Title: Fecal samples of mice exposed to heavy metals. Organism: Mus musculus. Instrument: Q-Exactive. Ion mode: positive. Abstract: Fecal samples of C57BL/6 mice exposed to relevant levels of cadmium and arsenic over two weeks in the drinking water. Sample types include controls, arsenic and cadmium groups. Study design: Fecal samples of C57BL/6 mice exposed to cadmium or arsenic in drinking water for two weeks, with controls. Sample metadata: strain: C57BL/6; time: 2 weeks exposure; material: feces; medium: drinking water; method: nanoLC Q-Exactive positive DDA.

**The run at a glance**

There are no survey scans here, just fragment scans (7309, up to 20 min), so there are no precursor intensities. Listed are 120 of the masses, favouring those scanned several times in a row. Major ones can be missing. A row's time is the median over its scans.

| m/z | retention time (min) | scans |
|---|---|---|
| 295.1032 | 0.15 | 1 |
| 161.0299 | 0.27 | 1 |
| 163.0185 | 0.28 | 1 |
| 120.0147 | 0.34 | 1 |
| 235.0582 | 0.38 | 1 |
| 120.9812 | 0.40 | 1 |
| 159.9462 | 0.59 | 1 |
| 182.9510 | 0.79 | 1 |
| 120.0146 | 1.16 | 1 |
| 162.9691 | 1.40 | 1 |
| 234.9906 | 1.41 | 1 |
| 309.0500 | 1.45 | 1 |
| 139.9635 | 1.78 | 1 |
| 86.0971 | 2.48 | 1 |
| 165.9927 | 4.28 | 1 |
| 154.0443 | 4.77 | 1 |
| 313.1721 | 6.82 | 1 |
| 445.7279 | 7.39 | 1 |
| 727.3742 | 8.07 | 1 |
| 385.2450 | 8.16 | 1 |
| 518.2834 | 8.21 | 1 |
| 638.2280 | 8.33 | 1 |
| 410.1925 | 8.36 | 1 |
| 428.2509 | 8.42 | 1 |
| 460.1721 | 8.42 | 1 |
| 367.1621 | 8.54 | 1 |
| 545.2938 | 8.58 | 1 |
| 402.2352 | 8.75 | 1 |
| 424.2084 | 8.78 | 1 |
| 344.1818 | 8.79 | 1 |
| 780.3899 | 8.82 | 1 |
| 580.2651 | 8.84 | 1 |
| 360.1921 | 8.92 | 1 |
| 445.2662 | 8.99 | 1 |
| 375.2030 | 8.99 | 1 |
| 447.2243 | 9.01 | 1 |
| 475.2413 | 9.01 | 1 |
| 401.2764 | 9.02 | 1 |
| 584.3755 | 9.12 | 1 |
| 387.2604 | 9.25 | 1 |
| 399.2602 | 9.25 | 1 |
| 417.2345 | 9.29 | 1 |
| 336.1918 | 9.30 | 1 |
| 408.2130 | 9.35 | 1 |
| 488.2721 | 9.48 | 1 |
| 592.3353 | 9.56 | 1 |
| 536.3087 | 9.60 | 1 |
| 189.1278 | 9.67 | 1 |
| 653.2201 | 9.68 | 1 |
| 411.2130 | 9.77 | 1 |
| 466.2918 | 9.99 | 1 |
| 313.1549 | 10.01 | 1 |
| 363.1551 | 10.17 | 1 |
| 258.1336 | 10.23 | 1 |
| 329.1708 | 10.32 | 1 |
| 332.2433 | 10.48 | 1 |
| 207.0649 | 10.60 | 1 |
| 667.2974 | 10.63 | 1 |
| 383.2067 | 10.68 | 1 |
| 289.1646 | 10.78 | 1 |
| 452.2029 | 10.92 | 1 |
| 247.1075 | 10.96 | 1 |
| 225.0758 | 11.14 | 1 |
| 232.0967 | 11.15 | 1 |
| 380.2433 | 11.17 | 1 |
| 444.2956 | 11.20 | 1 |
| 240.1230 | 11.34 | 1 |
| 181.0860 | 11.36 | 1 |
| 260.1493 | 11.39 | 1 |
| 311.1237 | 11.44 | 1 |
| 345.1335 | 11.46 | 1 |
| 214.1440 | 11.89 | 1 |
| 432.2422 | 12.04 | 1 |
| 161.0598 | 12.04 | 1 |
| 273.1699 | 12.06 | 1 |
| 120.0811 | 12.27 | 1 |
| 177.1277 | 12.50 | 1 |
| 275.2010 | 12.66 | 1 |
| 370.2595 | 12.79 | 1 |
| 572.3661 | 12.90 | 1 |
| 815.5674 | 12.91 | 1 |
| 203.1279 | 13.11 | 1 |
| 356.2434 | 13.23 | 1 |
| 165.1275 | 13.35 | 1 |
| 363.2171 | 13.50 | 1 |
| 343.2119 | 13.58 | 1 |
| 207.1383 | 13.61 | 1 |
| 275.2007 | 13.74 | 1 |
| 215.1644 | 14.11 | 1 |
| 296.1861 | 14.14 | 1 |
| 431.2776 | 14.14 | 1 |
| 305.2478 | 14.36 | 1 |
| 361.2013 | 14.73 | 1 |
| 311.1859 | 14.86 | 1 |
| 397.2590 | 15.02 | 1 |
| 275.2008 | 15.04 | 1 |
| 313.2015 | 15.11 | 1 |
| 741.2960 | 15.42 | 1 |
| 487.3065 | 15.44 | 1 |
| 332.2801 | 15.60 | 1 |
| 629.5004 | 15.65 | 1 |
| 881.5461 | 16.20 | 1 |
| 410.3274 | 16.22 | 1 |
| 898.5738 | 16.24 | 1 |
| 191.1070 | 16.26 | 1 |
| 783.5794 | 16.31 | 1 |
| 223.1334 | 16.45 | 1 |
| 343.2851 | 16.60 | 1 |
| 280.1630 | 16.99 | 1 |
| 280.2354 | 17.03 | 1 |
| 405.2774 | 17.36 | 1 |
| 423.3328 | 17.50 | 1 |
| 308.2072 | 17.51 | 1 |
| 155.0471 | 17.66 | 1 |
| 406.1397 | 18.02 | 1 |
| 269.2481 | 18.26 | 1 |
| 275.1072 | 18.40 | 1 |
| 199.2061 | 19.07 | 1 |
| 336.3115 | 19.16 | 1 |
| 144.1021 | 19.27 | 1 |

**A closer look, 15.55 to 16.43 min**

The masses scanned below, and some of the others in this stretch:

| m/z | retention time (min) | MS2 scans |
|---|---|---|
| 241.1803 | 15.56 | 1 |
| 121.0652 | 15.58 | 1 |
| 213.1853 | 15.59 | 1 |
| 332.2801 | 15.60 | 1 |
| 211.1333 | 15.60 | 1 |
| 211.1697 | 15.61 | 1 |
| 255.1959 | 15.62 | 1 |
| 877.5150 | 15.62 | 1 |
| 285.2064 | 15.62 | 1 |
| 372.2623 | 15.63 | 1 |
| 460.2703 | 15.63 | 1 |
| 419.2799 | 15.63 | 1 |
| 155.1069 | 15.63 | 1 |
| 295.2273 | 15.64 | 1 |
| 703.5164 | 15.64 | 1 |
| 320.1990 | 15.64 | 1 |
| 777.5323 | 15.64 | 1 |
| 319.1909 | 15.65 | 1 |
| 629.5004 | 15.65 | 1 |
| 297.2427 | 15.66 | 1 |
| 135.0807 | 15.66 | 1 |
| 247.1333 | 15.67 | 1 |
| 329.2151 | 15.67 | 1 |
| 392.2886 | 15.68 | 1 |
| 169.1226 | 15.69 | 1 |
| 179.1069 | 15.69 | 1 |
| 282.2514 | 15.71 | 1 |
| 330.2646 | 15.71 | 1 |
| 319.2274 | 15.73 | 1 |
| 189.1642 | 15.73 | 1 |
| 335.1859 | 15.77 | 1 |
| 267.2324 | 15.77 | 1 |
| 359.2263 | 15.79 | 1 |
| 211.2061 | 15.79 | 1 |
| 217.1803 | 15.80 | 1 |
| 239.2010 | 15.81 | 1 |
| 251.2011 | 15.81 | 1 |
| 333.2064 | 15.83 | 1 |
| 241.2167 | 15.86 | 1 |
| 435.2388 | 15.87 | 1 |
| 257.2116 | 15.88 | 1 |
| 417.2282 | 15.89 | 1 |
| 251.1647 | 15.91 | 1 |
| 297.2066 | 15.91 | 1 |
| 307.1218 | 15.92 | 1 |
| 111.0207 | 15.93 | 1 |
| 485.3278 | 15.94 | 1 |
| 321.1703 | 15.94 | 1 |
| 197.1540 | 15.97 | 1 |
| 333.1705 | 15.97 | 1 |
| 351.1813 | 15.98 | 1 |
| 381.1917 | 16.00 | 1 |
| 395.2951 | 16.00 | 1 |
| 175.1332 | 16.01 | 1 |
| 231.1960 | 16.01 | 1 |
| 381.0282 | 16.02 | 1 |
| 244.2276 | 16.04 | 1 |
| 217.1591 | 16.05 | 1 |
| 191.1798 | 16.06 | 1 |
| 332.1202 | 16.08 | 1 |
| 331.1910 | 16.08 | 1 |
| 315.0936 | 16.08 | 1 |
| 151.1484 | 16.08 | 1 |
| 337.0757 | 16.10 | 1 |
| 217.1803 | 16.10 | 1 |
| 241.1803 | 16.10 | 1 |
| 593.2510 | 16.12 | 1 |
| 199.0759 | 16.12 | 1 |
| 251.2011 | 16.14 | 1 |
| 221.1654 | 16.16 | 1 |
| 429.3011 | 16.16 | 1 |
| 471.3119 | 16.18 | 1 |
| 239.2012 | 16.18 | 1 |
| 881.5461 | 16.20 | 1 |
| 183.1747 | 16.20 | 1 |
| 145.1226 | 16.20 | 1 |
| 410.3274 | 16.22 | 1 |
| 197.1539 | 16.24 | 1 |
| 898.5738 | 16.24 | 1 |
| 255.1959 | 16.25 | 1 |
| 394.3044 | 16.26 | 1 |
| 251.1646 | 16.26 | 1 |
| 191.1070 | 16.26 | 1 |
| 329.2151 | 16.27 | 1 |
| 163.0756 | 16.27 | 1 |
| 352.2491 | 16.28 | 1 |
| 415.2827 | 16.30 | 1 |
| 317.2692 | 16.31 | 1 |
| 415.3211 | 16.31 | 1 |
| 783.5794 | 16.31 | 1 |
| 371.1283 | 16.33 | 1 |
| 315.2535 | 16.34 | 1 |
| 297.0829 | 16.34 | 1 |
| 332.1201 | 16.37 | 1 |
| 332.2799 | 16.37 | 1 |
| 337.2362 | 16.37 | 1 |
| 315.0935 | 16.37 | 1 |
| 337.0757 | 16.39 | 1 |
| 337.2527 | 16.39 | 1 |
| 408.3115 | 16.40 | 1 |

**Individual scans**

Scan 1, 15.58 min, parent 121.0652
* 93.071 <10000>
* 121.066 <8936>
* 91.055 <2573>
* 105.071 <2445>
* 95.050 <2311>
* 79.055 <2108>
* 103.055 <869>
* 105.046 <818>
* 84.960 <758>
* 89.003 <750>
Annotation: The ion is C8H9O+. Confidence 1.00. Likely class: Benzene and substituted derivatives.

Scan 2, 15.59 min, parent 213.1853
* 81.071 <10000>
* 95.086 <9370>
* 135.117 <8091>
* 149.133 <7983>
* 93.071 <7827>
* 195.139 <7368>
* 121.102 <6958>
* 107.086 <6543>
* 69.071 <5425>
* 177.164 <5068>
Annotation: The ion is C13H25O2+. Confidence 1.00.

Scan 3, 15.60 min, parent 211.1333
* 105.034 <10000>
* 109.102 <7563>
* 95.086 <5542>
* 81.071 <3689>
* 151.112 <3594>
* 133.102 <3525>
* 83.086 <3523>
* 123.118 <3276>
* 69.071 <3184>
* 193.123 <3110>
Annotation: The ion is C12H19O3+. Confidence 1.00.

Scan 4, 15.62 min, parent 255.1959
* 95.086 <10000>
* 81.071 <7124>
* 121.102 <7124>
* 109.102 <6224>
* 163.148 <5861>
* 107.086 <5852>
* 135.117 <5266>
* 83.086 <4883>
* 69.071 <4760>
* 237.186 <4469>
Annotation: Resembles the [M+H-H2O]+ spectrum of 8-hydroxy-8-(3-octyloxiran-2-yl)octanoic acid (CCCCCCCCC1OC1C(O)CCCCCCC(=O)O, m/z 297.2424); the precursor differs by -C3H6. That gives C15H27O3+. The link is tentative.

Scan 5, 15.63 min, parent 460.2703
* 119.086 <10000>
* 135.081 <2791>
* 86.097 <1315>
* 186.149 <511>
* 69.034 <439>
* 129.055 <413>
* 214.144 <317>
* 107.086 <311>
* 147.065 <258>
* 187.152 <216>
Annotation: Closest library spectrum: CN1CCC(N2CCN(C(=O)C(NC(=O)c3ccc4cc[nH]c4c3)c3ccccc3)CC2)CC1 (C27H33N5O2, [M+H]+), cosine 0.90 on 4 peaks; too weak to name it. Candidate ion formulas, none certain: C26H38NO6+, score 0.86. By mass alone: 119.086 C9H11+, 86.097 C5H12N+.

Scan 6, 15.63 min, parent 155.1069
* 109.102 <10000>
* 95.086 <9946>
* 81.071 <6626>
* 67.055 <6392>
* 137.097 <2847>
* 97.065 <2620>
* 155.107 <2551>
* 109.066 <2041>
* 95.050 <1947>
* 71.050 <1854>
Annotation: C9H15O2+; most likely C9H14O2 as [M+H]+. No structure assigned. Confidence 0.82.
Possible structures for C9H14O2 [M+H]+ (probability): 5-pent-1-enyloxolan-2-one, CCCC=CC1CCC(=O)O1, p=21% | something else, p=79%

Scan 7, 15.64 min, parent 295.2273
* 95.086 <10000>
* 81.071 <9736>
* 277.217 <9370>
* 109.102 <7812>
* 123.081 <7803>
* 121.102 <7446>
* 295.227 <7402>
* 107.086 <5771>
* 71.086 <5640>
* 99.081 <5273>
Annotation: The ion is C18H31O3+. Confidence 1.00.

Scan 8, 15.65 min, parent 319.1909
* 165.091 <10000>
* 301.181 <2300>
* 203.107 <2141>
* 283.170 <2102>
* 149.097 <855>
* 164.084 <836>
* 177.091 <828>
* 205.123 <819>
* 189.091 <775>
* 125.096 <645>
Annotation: The ion is C19H27O4+. Confidence 1.00.

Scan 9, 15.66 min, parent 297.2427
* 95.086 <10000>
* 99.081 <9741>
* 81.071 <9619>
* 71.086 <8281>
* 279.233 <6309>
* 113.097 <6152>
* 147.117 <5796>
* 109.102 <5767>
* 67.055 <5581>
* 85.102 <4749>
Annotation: The ion is C18H33O3+. Confidence 1.00.

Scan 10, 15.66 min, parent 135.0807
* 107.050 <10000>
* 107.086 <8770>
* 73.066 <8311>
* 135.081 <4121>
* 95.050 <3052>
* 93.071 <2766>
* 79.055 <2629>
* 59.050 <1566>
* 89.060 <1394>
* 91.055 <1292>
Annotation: The ion is C9H11O+. Confidence 1.00.

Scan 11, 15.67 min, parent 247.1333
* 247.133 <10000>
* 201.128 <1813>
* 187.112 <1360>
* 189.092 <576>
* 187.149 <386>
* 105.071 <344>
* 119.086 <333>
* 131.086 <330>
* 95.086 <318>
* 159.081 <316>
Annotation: The ion is C15H19O3+. Confidence 1.00.

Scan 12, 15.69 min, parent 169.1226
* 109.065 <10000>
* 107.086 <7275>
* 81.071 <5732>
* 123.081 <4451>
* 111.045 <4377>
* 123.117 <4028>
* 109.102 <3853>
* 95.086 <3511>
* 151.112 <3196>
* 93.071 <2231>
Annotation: The ion is C10H17O2+. Confidence 1.00.

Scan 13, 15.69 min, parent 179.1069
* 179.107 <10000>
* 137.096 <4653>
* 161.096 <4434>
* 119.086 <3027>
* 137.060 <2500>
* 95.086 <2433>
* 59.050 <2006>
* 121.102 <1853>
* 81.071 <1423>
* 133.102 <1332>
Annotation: The ion is C11H15O2+. Confidence 1.00.

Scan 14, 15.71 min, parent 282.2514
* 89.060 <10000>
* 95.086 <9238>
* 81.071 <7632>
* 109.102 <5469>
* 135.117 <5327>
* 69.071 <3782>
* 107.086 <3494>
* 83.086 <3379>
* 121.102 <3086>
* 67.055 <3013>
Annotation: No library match. No confident formula. By mass alone: 81.071 C6H9+, 69.071 C5H9+, 67.055 C5H7+.

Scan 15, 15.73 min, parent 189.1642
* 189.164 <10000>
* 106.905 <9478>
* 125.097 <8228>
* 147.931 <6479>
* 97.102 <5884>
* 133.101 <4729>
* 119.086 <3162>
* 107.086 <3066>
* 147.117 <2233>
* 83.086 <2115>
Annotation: Tentative composition C14H21+. Confidence 0.50.
Possible structures for C14H22O [M+H-H2O]+ (probability): 2,6-Di-tert-butylphenol, CC(C)(C)c1cccc(C(C)(C)C)c1O, p=22% | something else, p=78%

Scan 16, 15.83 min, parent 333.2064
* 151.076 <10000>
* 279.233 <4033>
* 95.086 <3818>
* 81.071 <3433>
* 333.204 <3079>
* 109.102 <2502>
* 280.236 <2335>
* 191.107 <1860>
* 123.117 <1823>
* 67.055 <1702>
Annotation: Tentatively 7'-carboxy-gamma-tocotrienol, CC(=CCCC1(C)CCc2cc(O)c(C)c(C)c2O1)CCC(=O)O or a related isomer (C20H28O4, [M+H]+). Confidence 0.51.
Possible structures for C20H28O4 [M+H]+ (probability): 7'-carboxy-gamma-tocotrienol, CC(=CCCC1(C)CCc2cc(O)c(C)c(C)c2O1)CCC(=O)O, p=41% | CCOC(=O)C(C)=CCCC1(C)CCc2cc(O)c(C)c(C)c2O1, p=7% | something else, p=52%

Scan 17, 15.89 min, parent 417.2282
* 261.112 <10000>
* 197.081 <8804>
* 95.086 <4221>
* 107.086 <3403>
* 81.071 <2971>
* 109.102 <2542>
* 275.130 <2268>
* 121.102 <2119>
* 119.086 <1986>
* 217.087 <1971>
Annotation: Tentative composition C24H33O6+. Confidence 0.81.

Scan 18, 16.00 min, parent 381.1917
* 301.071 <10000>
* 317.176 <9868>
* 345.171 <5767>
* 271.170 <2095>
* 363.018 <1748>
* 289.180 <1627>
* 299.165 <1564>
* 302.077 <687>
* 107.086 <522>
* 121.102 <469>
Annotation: C20H29O7+; most likely C20H28O7 as [M+H]+. No structure assigned. Confidence 0.90.

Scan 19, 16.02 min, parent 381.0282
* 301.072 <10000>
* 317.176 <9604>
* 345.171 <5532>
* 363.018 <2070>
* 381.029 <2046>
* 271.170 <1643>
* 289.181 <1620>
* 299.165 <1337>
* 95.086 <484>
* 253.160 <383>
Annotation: C16H13O9S+; most likely C16H12O9S as [M+H]+. No structure assigned. Much of the strong signal is not assigned to this ion.

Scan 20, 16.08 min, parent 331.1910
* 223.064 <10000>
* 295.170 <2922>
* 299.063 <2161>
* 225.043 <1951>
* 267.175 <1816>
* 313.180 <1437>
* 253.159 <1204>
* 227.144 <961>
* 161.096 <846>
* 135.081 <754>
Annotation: Tentative composition C20H27O4+. Much of the strong signal is not assigned to this ion.

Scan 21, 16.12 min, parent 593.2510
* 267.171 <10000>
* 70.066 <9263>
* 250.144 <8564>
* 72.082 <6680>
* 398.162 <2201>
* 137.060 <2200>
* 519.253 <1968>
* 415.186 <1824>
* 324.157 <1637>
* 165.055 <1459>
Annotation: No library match. No confident formula. Mass differences fit C2H2O3 to 519.253. By mass alone: 72.082 C4H10N+, 70.066 C4H8N+. Commonly read as 70.066 (proline immonium), though other structures fit.

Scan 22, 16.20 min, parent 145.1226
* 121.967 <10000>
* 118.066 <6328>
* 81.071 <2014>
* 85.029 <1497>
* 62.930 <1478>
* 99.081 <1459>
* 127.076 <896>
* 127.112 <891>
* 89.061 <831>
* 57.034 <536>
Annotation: C8H17O2+; most likely C8H16O2 as [M+H]+. No structure assigned. Much of the strong signal is not assigned to this ion.

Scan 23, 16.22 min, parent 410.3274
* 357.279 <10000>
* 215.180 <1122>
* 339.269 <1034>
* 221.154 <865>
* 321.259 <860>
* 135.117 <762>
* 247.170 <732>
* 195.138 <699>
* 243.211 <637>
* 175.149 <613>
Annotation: Tentative: Deoxycholic acid (C24H40O4, [M+NH4]+), CC(CCC(=O)O)C1CCC2C3CCC4CC(O)CCC4(C)C3CC(O)C12C, or a close isomer. Alternative with the same formula: ChenoDeoxyCholic acid (CC(CCC(=O)O)C1CCC2C3C(O)CC4CC(O)CCC4(C)C3CCC12C). Compound class: Lipids and lipid-like molecules / Steroids and steroid derivatives.

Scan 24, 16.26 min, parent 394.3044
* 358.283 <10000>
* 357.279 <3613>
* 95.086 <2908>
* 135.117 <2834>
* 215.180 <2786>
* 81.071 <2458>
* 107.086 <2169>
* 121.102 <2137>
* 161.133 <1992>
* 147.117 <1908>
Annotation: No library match. No confident formula. Mass differences fit 2 H2O to 358.283. By mass alone: 135.117 C10H15+, 121.102 C9H13+, 107.086 C8H11+, 95.086 C7H11+, 81.071 C6H9+.

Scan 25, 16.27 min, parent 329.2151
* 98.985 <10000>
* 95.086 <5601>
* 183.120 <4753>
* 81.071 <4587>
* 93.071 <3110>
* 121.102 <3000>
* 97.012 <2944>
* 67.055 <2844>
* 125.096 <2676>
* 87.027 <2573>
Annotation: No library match. No confident formula. By mass alone: 121.102 C9H13+, 95.086 C7H11+, 93.071 C7H9+, 81.071 C6H9+, 67.055 C5H7+.

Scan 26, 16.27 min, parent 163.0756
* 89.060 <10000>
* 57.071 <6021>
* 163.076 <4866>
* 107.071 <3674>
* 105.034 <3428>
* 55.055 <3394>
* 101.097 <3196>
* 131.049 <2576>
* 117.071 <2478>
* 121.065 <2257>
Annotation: The ion is C10H11O2+.

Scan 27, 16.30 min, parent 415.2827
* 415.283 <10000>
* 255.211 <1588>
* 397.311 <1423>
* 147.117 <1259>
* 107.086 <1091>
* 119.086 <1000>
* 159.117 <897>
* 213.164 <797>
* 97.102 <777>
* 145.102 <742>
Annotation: Elutes with scan 23, and the two masses fit one molecule, C24H40O4, as [M+NH4]+ there and [M+Na]+ here. Going by this scan only: Tentatively ChenoDeoxyCholic acid, CC(CCC(=O)O)C1CCC2C3C(O)CC4CC(O)CCC4(C)C3CCC12C or a related isomer (C24H40O4, [M+Na]+). Confidence 0.64. Likely class: Steroids and steroid derivatives.
Possible structures for C24H40O4 [M+Na]+ (probability): ChenoDeoxyCholic acid, CC(CCC(=O)O)C1CCC2C3C(O)CC4CC(O)CCC4(C)C3CCC12C, p=10% | CC(CCC(=O)O)C1CCC2C3CCC4CC(O)CCC4(C)C3C(O)CC12C, p=7% | Isodeoxycholic acid, CC(CCC(=O)O)C1CCC2C3C(O)CC4CCCCC4(C)C3CC(O)C12C, p=7% | Avideoxycholic acid, CC(CCC(=O)O)C1C(O)CC2C3CCC4CC(O)CCC4(C)C3CCC21C, p=7% | 1beta,3alpha-Dihydroxy-5beta-cholan-24-oic Acid, CC(CCC(=O)O)C1CCC2C3CCC4CC(O)CC(O)C4(C)C3CCC12C, p=6% | something else, p=63%

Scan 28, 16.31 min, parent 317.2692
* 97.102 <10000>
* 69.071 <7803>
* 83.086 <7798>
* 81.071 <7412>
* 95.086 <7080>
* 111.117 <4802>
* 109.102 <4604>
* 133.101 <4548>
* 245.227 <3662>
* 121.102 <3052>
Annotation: Likely 9,10-Dihydroxystearic acid, CCCCCCCCC(O)C(O)CCCCCCCC(=O)O or a close isomer (C18H36O4, [M+H]+). Confidence 0.83. Likely class: Fatty Acyls.

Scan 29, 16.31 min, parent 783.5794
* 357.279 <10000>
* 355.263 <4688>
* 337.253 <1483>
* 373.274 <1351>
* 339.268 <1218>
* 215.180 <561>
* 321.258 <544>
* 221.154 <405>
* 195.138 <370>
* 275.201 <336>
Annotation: Tentatively CC(CCC(=O)O)C1CCC2C3C(O)CC4CC(OC(=O)CCC(C)C5CCC6C7C(O)CC8CC(O)CCC8(C)C7CC(O)C56C)CCC4(C)C3CCC12C or a related isomer (C48H78O8, [M+H]+). Confidence 0.51.
Possible structures for C48H78O8 [M+H]+ (probability): CC(CCC(=O)O)C1CCC2C3C(O)CC4CC(OC(=O)CCC(C)C5CCC6C7C(O)CC8CC(O)CCC8(C)C7CC(O)C56C)CCC4(C)C3CCC12C, p=38% | CC(CCC(=O)OC1CCC2(C)C(C1)CC(O)C1C2CC(O)C2(C)C(C(C)CCC(=O)O)CCC12)C1CCC2C3CCC4CC(O)CCC4(C)C3CC(O)C12C, p=10% | CC(CCC(=O)OC1CCC2(C)C(C1)CC(O)C1C2CC(O)C2(C)C(C(C)CCC(=O)O)CCC12)C1CCC2C3C(O)CC4CC(O)CCC4(C)C3CCC12C, p=7% | something else, p=45%

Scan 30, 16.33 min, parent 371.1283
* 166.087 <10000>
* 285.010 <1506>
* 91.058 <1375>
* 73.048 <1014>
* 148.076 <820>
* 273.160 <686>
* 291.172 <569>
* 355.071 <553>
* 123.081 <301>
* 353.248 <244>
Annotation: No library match. Candidate ion formulas, none certain: C16H23N2O6S+, score 0.13.

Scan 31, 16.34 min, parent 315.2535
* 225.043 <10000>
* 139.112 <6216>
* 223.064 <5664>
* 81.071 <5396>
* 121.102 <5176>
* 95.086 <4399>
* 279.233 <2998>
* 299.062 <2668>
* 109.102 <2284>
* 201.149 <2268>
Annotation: The ion is C18H35O4+. Confidence 0.93.

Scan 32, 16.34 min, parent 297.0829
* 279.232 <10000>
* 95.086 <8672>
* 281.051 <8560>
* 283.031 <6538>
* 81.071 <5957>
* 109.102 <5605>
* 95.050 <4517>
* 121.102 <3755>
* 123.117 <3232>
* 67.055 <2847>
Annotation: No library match. No confident formula. By mass alone: 95.086 C7H11+, 95.050 C6H7O+, 81.071 C6H9+, 67.055 C5H7+.

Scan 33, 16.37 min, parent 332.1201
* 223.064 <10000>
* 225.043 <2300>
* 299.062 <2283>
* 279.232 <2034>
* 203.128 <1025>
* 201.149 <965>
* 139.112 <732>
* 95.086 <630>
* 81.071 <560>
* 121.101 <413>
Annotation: Reads as siloxane background ion. Confidence 0.95.

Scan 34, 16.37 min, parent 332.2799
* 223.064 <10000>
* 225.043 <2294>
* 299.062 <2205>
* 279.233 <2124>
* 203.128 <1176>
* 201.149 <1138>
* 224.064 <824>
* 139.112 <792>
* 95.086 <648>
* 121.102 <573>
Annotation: Reads as siloxane background ion. Confidence 0.95.

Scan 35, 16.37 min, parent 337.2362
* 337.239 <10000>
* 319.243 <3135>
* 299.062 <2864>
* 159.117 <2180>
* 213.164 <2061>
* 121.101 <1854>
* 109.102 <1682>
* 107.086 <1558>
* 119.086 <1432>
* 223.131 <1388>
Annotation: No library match. No confident formula. By mass alone: 159.117 C12H15+, 121.101 C9H13+, 119.086 C9H11+, 109.102 C8H13+, 107.086 C8H11+.

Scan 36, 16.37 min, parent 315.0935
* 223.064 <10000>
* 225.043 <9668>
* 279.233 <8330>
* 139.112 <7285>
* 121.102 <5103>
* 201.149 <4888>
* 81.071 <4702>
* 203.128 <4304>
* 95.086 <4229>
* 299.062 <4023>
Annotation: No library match. No confident formula. By mass alone: 121.102 C9H13+, 95.086 C7H11+, 81.071 C6H9+.

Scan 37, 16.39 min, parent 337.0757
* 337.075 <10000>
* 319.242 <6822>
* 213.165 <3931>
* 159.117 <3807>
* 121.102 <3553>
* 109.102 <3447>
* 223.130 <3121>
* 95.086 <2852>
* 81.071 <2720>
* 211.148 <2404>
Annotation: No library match. No confident formula. By mass alone: 159.117 C12H15+, 121.102 C9H13+, 109.102 C8H13+, 95.086 C7H11+, 81.071 C6H9+.

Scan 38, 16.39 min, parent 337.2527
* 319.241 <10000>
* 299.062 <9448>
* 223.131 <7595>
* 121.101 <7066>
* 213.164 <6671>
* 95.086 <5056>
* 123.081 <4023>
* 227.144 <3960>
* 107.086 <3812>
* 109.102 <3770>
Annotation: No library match. No confident formula. By mass alone: 123.081 C8H11O+, 121.101 C9H13+, 109.102 C8H13+, 107.086 C8H11+, 95.086 C7H11+.

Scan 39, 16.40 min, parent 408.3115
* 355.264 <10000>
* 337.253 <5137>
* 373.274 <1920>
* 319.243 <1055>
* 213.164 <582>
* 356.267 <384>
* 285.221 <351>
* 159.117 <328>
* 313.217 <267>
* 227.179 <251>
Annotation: C24H42NO4+; most likely C24H38O4 as [M+NH4]+. No structure assigned. Confidence 0.94. Likely class: Steroids and steroid derivatives.
Possible structures for C24H38O4 [M+NH4]+ (probability): 12alpha-hydroxy-3-oxo-5beta-cholan-24-oate, CC(CCC(=O)O)C1CCC2C3CCC4CC(=O)CCC4(C)C3CC(O)C12C, p=28% | 7alpha-hydroxy-3-oxo-5beta-cholan-24-oate, CC(CCC(=O)O)C1CCC2C3C(O)CC4CC(=O)CCC4(C)C3CCC12C, p=21% | CC(CCC(=O)O)C1CCC2C3CC(=O)C4CC(O)CCC4(C)C3CCC12C, p=3% | something else, p=48%

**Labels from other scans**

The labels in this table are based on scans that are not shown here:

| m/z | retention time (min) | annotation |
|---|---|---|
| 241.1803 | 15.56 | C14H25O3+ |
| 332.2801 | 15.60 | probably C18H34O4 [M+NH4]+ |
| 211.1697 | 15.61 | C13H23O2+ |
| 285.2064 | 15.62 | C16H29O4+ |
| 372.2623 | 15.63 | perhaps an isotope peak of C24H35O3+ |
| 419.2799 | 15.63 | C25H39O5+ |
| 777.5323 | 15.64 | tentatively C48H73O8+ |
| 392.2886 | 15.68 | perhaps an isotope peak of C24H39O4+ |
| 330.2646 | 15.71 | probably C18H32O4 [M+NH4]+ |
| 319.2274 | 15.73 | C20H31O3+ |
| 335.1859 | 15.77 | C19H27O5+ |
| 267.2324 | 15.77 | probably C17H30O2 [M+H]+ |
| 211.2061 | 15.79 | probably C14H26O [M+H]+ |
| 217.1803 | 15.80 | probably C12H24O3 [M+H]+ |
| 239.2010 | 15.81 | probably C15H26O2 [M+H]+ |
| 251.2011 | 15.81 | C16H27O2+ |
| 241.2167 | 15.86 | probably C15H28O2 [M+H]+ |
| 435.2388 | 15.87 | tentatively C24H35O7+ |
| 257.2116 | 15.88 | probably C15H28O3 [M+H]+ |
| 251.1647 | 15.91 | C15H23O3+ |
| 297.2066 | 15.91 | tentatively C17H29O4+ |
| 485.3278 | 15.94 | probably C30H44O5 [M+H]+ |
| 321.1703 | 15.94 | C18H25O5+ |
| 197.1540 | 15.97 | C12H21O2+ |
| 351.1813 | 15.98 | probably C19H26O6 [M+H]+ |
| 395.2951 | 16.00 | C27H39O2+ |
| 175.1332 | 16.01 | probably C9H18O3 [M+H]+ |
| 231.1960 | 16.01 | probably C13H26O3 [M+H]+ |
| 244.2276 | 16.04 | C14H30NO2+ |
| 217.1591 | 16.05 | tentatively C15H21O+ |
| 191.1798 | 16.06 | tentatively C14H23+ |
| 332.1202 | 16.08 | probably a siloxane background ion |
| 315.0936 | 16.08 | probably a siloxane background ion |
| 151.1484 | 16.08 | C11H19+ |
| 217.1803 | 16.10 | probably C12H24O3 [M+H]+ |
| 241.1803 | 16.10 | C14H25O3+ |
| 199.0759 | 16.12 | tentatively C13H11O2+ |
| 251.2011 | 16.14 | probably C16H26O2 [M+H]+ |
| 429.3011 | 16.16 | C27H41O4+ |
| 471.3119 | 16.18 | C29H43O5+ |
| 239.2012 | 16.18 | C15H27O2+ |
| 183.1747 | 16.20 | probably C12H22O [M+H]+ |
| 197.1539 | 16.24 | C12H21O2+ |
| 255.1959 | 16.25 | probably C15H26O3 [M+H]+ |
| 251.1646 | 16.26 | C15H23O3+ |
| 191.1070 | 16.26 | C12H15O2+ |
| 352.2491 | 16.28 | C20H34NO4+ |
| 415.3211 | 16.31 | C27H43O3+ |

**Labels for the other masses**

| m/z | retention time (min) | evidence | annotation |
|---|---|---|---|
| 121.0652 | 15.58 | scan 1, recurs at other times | C8H9O+ (perhaps background, or a peak's tail) |
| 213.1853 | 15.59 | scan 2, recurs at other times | C13H25O2+ (perhaps background, or a peak's tail) |
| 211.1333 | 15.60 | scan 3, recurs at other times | C12H19O3+ (perhaps background, or a peak's tail) |
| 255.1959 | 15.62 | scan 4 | C15H27O3+ |
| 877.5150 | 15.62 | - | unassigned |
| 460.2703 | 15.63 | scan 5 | unassigned |
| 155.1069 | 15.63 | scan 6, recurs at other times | probably C9H14O2 [M+H]+ (perhaps background, or a peak's tail) |
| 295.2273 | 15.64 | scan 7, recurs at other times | C18H31O3+ (perhaps background, or a peak's tail) |
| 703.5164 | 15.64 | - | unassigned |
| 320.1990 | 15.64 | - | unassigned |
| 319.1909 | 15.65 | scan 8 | C19H27O4+ |
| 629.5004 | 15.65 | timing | probably [2M+H]+ of the molecule that gives 332.2801 (C18H34O4) |
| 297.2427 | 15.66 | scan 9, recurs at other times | C18H33O3+ (perhaps background, or a peak's tail) |
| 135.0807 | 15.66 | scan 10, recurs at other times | C9H11O+ (perhaps background, or a peak's tail) |
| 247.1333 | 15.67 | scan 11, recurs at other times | C15H19O3+ (perhaps background, or a peak's tail) |
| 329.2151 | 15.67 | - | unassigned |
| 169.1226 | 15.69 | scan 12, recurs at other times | C10H17O2+ (perhaps background, or a peak's tail) |
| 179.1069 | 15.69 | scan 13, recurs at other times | C11H15O2+ (perhaps background, or a peak's tail) |
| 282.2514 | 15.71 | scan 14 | unassigned |
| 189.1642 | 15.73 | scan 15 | tentatively C14H21+ |
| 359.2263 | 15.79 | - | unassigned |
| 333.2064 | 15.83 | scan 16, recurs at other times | tentatively 7'-carboxy-gamma-tocotrienol or an isomer, C20H28O4 [M+H]+ (perhaps background, or a peak's tail) |
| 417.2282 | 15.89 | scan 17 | tentatively C24H33O6+ |
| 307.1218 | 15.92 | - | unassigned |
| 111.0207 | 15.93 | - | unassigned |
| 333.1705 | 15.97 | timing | probably [M+H-H2O]+ of the molecule that gives 351.1813 (C19H26O6) |
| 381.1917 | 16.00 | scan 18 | probably C20H28O7 [M+H]+ |
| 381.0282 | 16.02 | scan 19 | probably C16H12O9S [M+H]+ (the spectrum may be mixed) |
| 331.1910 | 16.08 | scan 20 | tentatively C20H27O4+ (the spectrum may be mixed) |
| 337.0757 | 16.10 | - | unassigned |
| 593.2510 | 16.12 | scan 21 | unassigned |
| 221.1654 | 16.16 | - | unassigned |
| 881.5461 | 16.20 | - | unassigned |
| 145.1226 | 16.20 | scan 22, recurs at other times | probably C8H16O2 [M+H]+ (the spectrum may be mixed) (perhaps background, or a peak's tail) |
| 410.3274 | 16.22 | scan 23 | tentatively Deoxycholic acid or an isomer, C24H40O4 [M+NH4]+ |
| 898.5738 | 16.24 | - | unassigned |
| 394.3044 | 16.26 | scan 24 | unassigned |
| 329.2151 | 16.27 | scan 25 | unassigned |
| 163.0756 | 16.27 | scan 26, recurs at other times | probably C10H11O2+ (perhaps background, or a peak's tail) |
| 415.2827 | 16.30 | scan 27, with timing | tentatively ChenoDeoxyCholic acid or an isomer, C24H40O4 [M+Na]+, though it may just be [M+Na]+ of the molecule that gives 410.3274 (tentatively Deoxycholic acid or an isomer) |
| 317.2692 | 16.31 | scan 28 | likely 9,10-Dihydroxystearic acid or an isomer, C18H36O4 [M+H]+ |
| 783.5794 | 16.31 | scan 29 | tentatively CC(CCC(=O)O)C1CCC2C3C(O)CC4CC(OC(=O)CCC(C)C5CCC6C7C(O)CC8CC(O)CCC8(C)C7CC(O)C56C)CCC4(C)C3CCC12C or an isomer, C48H78O8 [M+H]+ |
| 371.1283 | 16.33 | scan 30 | unassigned |
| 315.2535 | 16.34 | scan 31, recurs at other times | C18H35O4+ (perhaps background, or a peak's tail) |
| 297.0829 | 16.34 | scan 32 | unassigned |
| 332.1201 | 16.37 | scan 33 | probably a siloxane background ion |
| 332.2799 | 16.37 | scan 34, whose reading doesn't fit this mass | unassigned |
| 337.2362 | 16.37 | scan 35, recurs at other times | unassigned (perhaps background, or a peak's tail) |
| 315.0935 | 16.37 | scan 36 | unassigned |
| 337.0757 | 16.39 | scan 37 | unassigned |
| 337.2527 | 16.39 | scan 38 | unassigned |
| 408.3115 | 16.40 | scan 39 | probably C24H38O4 [M+NH4]+ |

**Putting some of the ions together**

- At 15.60 min, 2 masses probably come from one molecule, C18H34O4: 332.2801 [M+NH4]+ and 629.5004 [2M+H]+.
- At 15.98 min, 2 masses probably come from one molecule, C19H26O6: 351.1813 [M+H]+ and 333.1705 [M+H-H2O]+.